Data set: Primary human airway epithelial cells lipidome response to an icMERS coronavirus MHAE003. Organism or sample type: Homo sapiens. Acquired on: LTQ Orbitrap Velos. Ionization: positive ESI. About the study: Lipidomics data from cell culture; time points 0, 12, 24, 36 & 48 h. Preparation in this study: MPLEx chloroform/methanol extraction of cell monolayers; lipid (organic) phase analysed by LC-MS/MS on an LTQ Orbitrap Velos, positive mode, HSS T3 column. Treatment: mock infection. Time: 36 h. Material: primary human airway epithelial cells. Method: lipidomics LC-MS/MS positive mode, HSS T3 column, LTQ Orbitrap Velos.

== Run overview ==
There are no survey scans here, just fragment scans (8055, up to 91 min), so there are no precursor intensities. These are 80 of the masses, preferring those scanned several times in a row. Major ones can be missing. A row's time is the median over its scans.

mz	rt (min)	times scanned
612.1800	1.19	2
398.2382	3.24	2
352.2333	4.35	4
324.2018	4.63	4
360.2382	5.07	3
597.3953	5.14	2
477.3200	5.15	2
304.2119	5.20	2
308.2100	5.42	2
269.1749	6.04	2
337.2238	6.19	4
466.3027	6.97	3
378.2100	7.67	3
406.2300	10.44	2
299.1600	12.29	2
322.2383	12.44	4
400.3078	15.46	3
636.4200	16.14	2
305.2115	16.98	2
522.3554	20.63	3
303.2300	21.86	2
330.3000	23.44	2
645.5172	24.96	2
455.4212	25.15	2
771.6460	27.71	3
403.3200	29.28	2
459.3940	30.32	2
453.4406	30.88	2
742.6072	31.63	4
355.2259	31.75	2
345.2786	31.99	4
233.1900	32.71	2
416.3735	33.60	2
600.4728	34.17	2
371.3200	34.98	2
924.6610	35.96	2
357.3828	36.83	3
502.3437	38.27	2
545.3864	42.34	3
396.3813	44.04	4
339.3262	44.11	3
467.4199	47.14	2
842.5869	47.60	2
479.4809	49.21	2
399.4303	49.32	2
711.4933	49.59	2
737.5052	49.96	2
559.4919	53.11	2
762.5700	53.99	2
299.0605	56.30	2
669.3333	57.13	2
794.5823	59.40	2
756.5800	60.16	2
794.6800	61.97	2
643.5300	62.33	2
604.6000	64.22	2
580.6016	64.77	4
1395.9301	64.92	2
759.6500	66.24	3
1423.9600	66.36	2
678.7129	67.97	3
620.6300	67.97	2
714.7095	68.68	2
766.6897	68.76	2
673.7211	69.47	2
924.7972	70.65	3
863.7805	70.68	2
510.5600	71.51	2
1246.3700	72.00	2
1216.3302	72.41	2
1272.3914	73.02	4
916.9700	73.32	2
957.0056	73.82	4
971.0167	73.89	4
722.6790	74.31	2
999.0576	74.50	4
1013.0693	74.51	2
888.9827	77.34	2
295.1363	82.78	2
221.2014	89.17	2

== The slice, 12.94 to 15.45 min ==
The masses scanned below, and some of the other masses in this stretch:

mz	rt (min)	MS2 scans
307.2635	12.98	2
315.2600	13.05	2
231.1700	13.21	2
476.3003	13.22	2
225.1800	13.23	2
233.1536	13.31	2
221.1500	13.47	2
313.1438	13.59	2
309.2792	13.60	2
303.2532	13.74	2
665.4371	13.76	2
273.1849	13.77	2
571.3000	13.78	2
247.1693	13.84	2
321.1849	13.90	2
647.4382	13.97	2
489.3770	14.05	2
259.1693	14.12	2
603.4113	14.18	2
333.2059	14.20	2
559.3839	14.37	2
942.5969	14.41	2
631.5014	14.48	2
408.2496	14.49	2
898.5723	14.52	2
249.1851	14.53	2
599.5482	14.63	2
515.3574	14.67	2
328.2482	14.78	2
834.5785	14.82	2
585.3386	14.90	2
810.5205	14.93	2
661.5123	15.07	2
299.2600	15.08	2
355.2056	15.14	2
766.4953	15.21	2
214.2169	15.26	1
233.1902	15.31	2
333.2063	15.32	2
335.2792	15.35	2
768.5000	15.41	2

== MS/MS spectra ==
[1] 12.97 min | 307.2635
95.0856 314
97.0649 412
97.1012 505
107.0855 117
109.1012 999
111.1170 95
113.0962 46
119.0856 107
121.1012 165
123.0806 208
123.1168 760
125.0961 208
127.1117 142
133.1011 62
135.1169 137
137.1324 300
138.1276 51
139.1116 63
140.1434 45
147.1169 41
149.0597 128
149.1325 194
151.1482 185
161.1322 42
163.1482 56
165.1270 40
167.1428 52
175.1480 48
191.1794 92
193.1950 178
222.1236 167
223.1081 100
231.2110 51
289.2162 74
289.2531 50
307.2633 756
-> Likely formula C20H34O2 ([M+H]+, ion C20H35O2+). (p = 0.87).
Peaks: 95.0856 = C7H11+; 97.0649 = C6H9O+; 97.1012 = C7H13+; 107.0855 = C8H11+; 109.1012 = C8H13+ (loss of C12H22O2); 111.1170 = C8H15+ (loss of C12H20O2); 113.0962 = C7H13O+ (loss of C13H22O); 119.0856 = C9H11+ (loss of C11H24O2); 121.1012 = C9H13+ (loss of C11H22O2); 123.0806 = C8H11O+ (loss of C12H24O); 123.1168 = C9H15+ (loss of C11H20O2); 125.0961 = C8H13O+ (loss of C12H22O); 127.1117 = C8H15O+ (loss of C12H20O); 133.1011 = C10H13+ (loss of C10H22O2); 135.1169 = C10H15+ (loss of C10H20O2); 137.1324 = C10H17+ (loss of C10H18O2); 139.1116 = C9H15O+ (loss of C11H20O); 147.1169 = C11H15+ (loss of C9H20O2); 149.1325 = C11H17+ (loss of C9H18O2); 151.1482 = C11H19+ (loss of C9H16O2); 161.1322 = C12H17+ (loss of C8H18O2); 163.1482 = C12H19+ (loss of C8H16O2); 167.1428 = C11H19O+ (loss of C9H16O); 175.1480 = C13H19+ (loss of C7H16O2); 191.1794 = C14H23+ (loss of C6H12O2); 193.1950 = C14H25+ (loss of C6H10O2); 231.2110 = C17H27+ (loss of C3H8O2); 289.2531 = C20H33O+ (loss of H2O); 307.2633 = precursor

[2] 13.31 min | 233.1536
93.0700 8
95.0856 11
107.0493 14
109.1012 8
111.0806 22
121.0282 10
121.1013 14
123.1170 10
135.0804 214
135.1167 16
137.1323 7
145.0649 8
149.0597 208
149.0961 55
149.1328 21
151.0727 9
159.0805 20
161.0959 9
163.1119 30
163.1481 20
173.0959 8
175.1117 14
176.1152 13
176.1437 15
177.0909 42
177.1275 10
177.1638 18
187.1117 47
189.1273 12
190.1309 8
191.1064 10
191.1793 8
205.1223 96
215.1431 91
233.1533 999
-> Composition C15H21O2+; not identified further. (p = 1.00).
Peaks: 95.0856 = C7H11+ (loss of C8H10O2); 107.0493 = C7H7O+ (loss of C8H14O); 111.0806 = C7H11O+ (loss of C8H10O); 121.0282 = C7H5O2+ (loss of C8H16); 121.1013 = C9H13+ (loss of C6H8O2); 123.1170 = C9H15+ (loss of C6H6O2); 135.0804 = C9H11O+ (loss of C6H10O); 135.1167 = C10H15+ (loss of C5H6O2); 149.0597 = C9H9O2+ (loss of C6H12); 149.0961 = C10H13O+ (loss of C5H8O); 149.1328 = C11H17+ (loss of C4H4O2); 159.0805 = C11H11O+ (loss of C4H10O); 161.0959 = C11H13O+ (loss of C4H8O); 163.1119 = C11H15O+ (loss of C4H6O); 163.1481 = C12H19+ (loss of C3H2O2); 175.1117 = C12H15O+ (loss of C3H6O); 177.0909 = C11H13O2+ (loss of C4H8); 177.1275 = C12H17O+ (loss of C3H4O); 177.1638 = C13H21+ (loss of C2O2); 187.1117 = C13H15O+ (loss of C2H6O); 189.1273 = C13H17O+ (loss of C2H4O); 191.1064 = C12H15O2+ (loss of C3H6); 205.1223 = C13H17O2+ (loss of C2H4); 215.1431 = C15H19O+ (loss of H2O); 233.1533 = precursor

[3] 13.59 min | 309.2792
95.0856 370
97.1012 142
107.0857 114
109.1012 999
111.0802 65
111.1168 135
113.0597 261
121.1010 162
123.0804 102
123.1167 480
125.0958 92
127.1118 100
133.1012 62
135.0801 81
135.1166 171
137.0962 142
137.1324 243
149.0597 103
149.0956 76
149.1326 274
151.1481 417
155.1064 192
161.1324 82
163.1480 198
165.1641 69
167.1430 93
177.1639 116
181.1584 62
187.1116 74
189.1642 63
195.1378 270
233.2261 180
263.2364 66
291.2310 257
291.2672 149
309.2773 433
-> Likely formula C20H36O2 ([M+H]+, ion C20H37O2+). (p = 0.85).
Peaks: 95.0856 = C7H11+; 97.1012 = C7H13+; 107.0857 = C8H11+; 109.1012 = C8H13+; 111.0802 = C7H11O+ (loss of C13H26O); 111.1168 = C8H15+ (loss of C12H22O2); 113.0597 = C6H9O2+ (loss of C14H28); 121.1010 = C9H13+ (loss of C11H24O2); 123.0804 = C8H11O+ (loss of C12H26O); 123.1167 = C9H15+ (loss of C11H22O2); 125.0958 = C8H13O+ (loss of C12H24O); 127.1118 = C8H15O+ (loss of C12H22O); 133.1012 = C10H13+; 135.0801 = C9H11O+; 135.1166 = C10H15+ (loss of C10H22O2); 137.0962 = C9H13O+ (loss of C11H24O); 137.1324 = C10H17+ (loss of C10H20O2); 149.0956 = C10H13O+; 149.1326 = C11H17+ (loss of C9H20O2); 151.1481 = C11H19+ (loss of C9H18O2); 155.1064 = C9H15O2+ (loss of C11H22); 161.1324 = C12H17+; 163.1480 = C12H19+ (loss of C8H18O2); 165.1641 = C12H21+ (loss of C8H16O2); 167.1430 = C11H19O+ (loss of C9H18O); 177.1639 = C13H21+ (loss of C7H16O2); 181.1584 = C12H21O+ (loss of C8H16O); 195.1378 = C12H19O2+ (loss of C8H18); 233.2261 = C17H29+ (loss of C3H8O2); 263.2364 = C18H31O+ (loss of C2H6O); 291.2672 = C20H35O+ (loss of H2O); 309.2773 = precursor

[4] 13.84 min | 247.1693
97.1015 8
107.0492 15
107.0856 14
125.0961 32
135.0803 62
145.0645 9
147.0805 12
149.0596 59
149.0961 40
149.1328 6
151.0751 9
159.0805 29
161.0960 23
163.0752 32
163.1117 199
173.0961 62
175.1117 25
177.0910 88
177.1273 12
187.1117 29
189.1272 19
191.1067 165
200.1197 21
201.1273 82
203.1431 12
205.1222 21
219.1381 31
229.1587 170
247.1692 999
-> Likely formula C16H22O2 ([M+H]+, ion C16H23O2+). (p = 0.94).
Peaks: 97.1015 = C7H13+ (loss of C9H10O2); 107.0492 = C7H7O+ (loss of C9H16O); 107.0856 = C8H11+ (loss of C8H12O2); 125.0961 = C8H13O+ (loss of C8H10O); 135.0803 = C9H11O+ (loss of C7H12O); 145.0645 = C10H9O+ (loss of C6H14O); 147.0805 = C10H11O+ (loss of C6H12O); 149.0596 = C9H9O2+ (loss of C7H14); 149.0961 = C10H13O+ (loss of C6H10O); 151.0751 = C9H11O2+ (loss of C7H12); 159.0805 = C11H11O+ (loss of C5H12O); 161.0960 = C11H13O+ (loss of C5H10O); 163.0752 = C10H11O2+ (loss of C6H12); 163.1117 = C11H15O+ (loss of C5H8O); 173.0961 = C12H13O+ (loss of C4H10O); 175.1117 = C12H15O+ (loss of C4H8O); 177.0910 = C11H13O2+ (loss of C5H10); 177.1273 = C12H17O+ (loss of C4H6O); 187.1117 = C13H15O+ (loss of C3H8O); 189.1272 = C13H17O+ (loss of C3H6O); 191.1067 = C12H15O2+ (loss of C4H8); 200.1197 = C14H16O+•; 201.1273 = C14H17O+ (loss of C2H6O); 203.1431 = C14H19O+ (loss of C2H4O); 205.1222 = C13H17O2+ (loss of C3H6); 219.1381 = C14H19O2+ (loss of C2H4); 229.1587 = C16H21O+ (loss of H2O); 247.1692 = precursor

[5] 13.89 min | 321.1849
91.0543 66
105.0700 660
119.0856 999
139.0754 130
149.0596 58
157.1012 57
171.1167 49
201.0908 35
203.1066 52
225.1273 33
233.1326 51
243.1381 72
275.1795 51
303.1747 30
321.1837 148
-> Composition C22H25O2+; not identified further. (p = 1.00).
Peaks: 91.0543 = C7H7+; 105.0700 = C8H9+; 119.0856 = C9H11+; 139.0754 = C8H11O2+ (loss of C14H14); 149.0596 = C9H9O2+ (loss of C13H16); 157.1012 = C12H13+ (loss of C10H12O2); 171.1167 = C13H15+ (loss of C9H10O2); 203.1066 = C13H15O2+ (loss of C9H10); 233.1326 = C18H17+ (loss of C4H8O2); 243.1381 = C16H19O2+ (loss of C6H6); 275.1795 = C21H23+ (loss of CH2O2); 321.1837 = precursor

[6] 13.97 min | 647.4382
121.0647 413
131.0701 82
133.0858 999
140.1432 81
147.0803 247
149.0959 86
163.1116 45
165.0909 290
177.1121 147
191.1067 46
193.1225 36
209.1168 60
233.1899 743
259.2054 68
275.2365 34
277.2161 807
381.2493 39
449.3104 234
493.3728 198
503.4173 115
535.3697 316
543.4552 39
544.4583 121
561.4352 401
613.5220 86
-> Likely formula C34H62O11 ([M+H]+, ion C34H63O11+). (p = 0.93).
Peaks: 121.0647 = C8H9O+; 131.0701 = C6H11O3+; 133.0858 = C6H13O3+; 147.0803 = C10H11O+; 149.0959 = C10H13O+; 163.1116 = C11H15O+; 165.0909 = C10H13O2+; 177.1121 = C8H17O4+; 191.1067 = C12H15O2+; 209.1168 = C12H17O3+; 233.1899 = C16H25O+; 259.2054 = C18H27O+; 277.2161 = C18H29O2+; 449.3104 = C23H45O8+ (loss of C11H18O3); 493.3728 = C26H53O8+ (loss of C8H10O3); 561.4352 = C31H61O8+ (loss of C3H2O3)
Chance of each structure for C34H62O11 [M+H]+: Oxtoxynol-10, CC(C)(C)CC(C)(C)c1ccc(OCCOCCOCCOCCOCCOCCOCCOCCOCCOCCO)cc1 (0.45); CCCCCCCCc1ccc(OCCOCCOCCOCCOCCOCCOCCOCCOCCOCCO)cc1 (0.10); CC(C)(C)CC(C)(C)c1ccccc1OCCOCCOCCOCCOCCOCCOCCOCCOCCOCCO (0.04); something else (0.41)

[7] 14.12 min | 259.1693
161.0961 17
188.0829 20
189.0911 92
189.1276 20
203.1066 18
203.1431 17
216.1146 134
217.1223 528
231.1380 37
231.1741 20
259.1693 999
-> Composition C17H23O2+; not identified further. (p = 1.00).
Peaks: 189.0911 = C12H13O2+ (loss of C5H10); 216.1146 = C14H16O2+•; 217.1223 = C14H17O2+ (loss of C3H6); 231.1380 = C15H19O2+ (loss of C2H4); 259.1693 = precursor

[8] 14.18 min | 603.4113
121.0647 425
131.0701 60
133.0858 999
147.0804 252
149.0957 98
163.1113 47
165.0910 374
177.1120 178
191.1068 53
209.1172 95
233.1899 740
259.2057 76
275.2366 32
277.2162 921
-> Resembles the [M+H]+ spectrum of Nonoxynol-9 (CCCCCCCCCc1ccc(OCCOCCOCCOCCOCCOCCOCCOCCOCCO)cc1, m/z 617.4259); the precursor differs by -CH2. Ion C32H59O10+, neutral C32H58O10. Probably one CH2 fewer (demethylated form or lower homolog); the site is not known. The formula is firmer than the structure.
Peaks: 121.0647 = C8H9O+; 133.0858 = C6H13O3+; 147.0804 = C10H11O+; 165.0910 = C10H13O2+; 177.1120 = C8H17O4+; 209.1172 = C12H17O3+; 233.1899 = C16H25O+; 277.2162 = C18H29O2+

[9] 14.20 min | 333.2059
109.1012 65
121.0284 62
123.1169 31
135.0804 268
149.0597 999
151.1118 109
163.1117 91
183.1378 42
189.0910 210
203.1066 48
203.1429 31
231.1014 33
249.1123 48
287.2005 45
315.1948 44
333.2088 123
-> Composition C20H29O4+; not identified further. (p = 0.99).
Peaks: 109.1012 = C8H13+; 121.0284 = C7H5O2+; 135.0804 = C9H11O+ (loss of C11H18O3); 149.0597 = C9H9O2+ (loss of C11H20O2); 151.1118 = C10H15O+ (loss of C10H14O3); 163.1117 = C11H15O+ (loss of C9H14O3); 183.1378 = C11H19O2+ (loss of C9H10O2); 189.0910 = C12H13O2+ (loss of C8H16O2); 203.1066 = C13H15O2+ (loss of C7H14O2); 249.1123 = C14H17O4+ (loss of C6H12); 287.2005 = C19H27O2+ (loss of CH2O2); 315.1948 = C20H27O3+ (loss of H2O); 333.2088 = precursor

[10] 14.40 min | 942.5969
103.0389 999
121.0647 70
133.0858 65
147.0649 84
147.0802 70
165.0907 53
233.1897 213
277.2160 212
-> Likely formula C46H84O18 ([M+NH4]+, ion C46H88NO18+). (p = 0.93).
Peaks: 103.0389 = C4H7O3+; 121.0647 = C8H9O+; 133.0858 = C6H13O3+; 147.0649 = C6H11O4+; 147.0802 = C10H11O+; 165.0907 = C10H13O2+; 233.1897 = C16H25O+; 277.2160 = C18H29O2+
Chance of each structure for C46H84O18 [M+NH4]+: CCCCCCCCc1ccc(OCCOCCOCCOCCOCCOCCOCCOCCOCCOCCOCCOCCOCCOCCOCCOCC(=O)O)cc1 (0.31); CC(C)(C)CC(C)(C)c1ccc(OCCOCCOCCOCCOCCOCCOCCOCCOCCOCCOCCOCCOCCOCCOCCOCC(=O)O)cc1 (in silico) (0.12); something else (0.57)

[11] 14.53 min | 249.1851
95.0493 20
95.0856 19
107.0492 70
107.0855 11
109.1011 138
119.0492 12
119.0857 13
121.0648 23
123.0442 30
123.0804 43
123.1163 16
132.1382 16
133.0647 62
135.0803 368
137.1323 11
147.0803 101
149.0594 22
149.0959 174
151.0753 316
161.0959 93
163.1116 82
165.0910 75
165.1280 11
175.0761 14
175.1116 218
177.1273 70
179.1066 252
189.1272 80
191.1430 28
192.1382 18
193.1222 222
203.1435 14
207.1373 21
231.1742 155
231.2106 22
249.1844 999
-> Likely formula C16H24O2 ([M+H]+, ion C16H25O2+). (p = 0.97).
Peaks: 95.0493 = C6H7O+ (loss of C10H18O); 95.0856 = C7H11+ (loss of C9H14O2); 107.0492 = C7H7O+ (loss of C9H18O); 109.1011 = C8H13+ (loss of C8H12O2); 121.0648 = C8H9O+ (loss of C8H16O); 123.0442 = C7H7O2+ (loss of C9H18); 123.0804 = C8H11O+ (loss of C8H14O); 123.1163 = C9H15+ (loss of C7H10O2); 133.0647 = C9H9O+ (loss of C7H16O); 135.0803 = C9H11O+ (loss of C7H14O); 147.0803 = C10H11O+ (loss of C6H14O); 149.0594 = C9H9O2+ (loss of C7H16); 149.0959 = C10H13O+ (loss of C6H12O); 151.0753 = C9H11O2+ (loss of C7H14); 161.0959 = C11H13O+ (loss of C5H12O); 163.1116 = C11H15O+ (loss of C5H10O); 165.0910 = C10H13O2+ (loss of C6H12); 175.1116 = C12H15O+ (loss of C4H10O); 177.1273 = C12H17O+ (loss of C4H8O); 179.1066 = C11H15O2+ (loss of C5H10); 189.1272 = C13H17O+ (loss of C3H8O); 191.1430 = C13H19O+ (loss of C3H6O); 193.1222 = C12H17O2+ (loss of C4H8); 207.1373 = C13H19O2+ (loss of C3H6); 231.1742 = C16H23O+ (loss of H2O); 249.1844 = precursor

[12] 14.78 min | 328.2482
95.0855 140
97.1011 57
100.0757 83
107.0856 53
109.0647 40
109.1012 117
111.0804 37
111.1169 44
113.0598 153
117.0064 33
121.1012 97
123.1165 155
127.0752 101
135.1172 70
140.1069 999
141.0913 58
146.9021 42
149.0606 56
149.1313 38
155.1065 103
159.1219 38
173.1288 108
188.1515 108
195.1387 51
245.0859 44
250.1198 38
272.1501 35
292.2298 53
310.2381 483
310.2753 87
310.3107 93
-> Best ion formula, uncertain: C18H34NO4+. (p = 0.64).
Peaks: 95.0855 = C7H11+; 97.1011 = C7H13+; 100.0757 = C5H10NO+; 107.0856 = C8H11+; 109.1012 = C8H13+; 111.1169 = C8H15+; 113.0598 = C6H9O2+; 121.1012 = C9H13+; 123.1165 = C9H15+; 127.0752 = C7H11O2+; 135.1172 = C10H15+ (loss of C8H19NO4); 140.1069 = C8H14NO+ (loss of C10H20O3); 141.0913 = C8H13O2+ (loss of C10H21NO2); 149.0606 = C9H9O2+; 155.1065 = C9H15O2+ (loss of C9H19NO2); 195.1387 = C12H19O2+ (loss of C6H15NO2); 310.2381 = C18H32NO3+ (loss of H2O)

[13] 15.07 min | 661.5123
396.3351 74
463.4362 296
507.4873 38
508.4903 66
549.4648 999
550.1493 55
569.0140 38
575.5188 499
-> Likely inorganic or metal-containing ion. A better scan would help confirm this. (p = 0.77)

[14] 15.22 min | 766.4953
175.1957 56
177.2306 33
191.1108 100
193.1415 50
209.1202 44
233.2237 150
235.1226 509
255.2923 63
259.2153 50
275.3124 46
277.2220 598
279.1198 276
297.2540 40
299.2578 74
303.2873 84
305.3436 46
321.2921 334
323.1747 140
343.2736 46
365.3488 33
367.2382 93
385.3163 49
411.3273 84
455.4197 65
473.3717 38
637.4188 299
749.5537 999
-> Composition C38H72NO14+; not identified further. A better scan would help confirm this. Some main peaks are unassigned, so the spectrum may be mixed.

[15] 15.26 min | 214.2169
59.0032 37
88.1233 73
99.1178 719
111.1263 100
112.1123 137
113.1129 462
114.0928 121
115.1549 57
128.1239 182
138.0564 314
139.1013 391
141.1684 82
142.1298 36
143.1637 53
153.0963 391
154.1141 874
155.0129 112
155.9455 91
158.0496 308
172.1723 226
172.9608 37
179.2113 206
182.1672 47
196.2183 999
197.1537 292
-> Best ion formula, uncertain: C13H28NO+. A better scan would help confirm this. Some main peaks are unassigned, so the spectrum may be mixed.

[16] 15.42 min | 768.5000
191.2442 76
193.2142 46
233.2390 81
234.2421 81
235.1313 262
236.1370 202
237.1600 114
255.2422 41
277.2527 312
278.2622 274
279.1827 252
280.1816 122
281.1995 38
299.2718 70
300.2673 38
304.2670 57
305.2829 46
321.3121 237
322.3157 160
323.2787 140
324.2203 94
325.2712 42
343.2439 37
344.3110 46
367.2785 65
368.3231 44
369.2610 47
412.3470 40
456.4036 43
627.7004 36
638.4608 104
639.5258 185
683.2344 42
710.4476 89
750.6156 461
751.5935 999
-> Best ion formula, uncertain: C38H72NO14+. What was isolated is the M+2 isotope of that ion.

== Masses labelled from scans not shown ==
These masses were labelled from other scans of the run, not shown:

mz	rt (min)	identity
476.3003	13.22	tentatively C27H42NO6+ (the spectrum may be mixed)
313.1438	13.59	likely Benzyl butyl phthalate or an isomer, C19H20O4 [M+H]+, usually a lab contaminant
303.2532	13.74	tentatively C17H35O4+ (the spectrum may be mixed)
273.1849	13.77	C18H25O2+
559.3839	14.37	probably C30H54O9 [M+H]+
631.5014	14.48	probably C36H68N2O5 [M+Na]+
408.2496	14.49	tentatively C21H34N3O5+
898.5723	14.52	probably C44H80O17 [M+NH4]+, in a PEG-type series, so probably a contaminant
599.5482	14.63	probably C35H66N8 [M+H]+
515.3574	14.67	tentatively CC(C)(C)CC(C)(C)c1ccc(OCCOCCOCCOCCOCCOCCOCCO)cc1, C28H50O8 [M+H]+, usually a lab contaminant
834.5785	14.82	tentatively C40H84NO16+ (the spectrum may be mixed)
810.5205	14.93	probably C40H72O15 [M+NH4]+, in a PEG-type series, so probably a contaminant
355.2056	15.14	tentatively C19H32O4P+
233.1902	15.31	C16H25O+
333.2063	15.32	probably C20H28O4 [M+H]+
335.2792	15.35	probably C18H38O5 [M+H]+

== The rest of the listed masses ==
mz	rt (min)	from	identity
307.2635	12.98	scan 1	probably C20H34O2 [M+H]+
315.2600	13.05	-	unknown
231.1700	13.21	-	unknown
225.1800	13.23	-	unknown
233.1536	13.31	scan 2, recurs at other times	C15H21O2+ (perhaps background, or a peak's tail)
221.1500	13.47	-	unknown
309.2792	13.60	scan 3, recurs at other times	probably C20H36O2 [M+H]+ (perhaps background, or a peak's tail)
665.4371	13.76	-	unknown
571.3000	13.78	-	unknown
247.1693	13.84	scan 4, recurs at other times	probably C16H22O2 [M+H]+ (perhaps background, or a peak's tail)
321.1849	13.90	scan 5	C22H25O2+
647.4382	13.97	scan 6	probably C34H62O11 [M+H]+
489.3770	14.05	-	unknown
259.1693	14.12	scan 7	C17H23O2+
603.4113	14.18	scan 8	probably C32H58O10 [M+H]+
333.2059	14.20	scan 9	C20H29O4+
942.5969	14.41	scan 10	probably C46H84O18 [M+NH4]+, in a PEG-type series, so probably a contaminant
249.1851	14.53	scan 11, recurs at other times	probably C16H24O2 [M+H]+ (perhaps background, or a peak's tail)
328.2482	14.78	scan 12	tentatively C18H34NO4+
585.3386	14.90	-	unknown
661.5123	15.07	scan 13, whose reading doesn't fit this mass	unknown
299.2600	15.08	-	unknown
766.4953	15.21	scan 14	probably C38H72NO14+ (the spectrum may be mixed), in a PEG-type series, so probably a contaminant
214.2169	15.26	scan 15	tentatively C13H28NO+ (the spectrum may be mixed)
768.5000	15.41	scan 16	perhaps an isotope peak of C38H72NO14+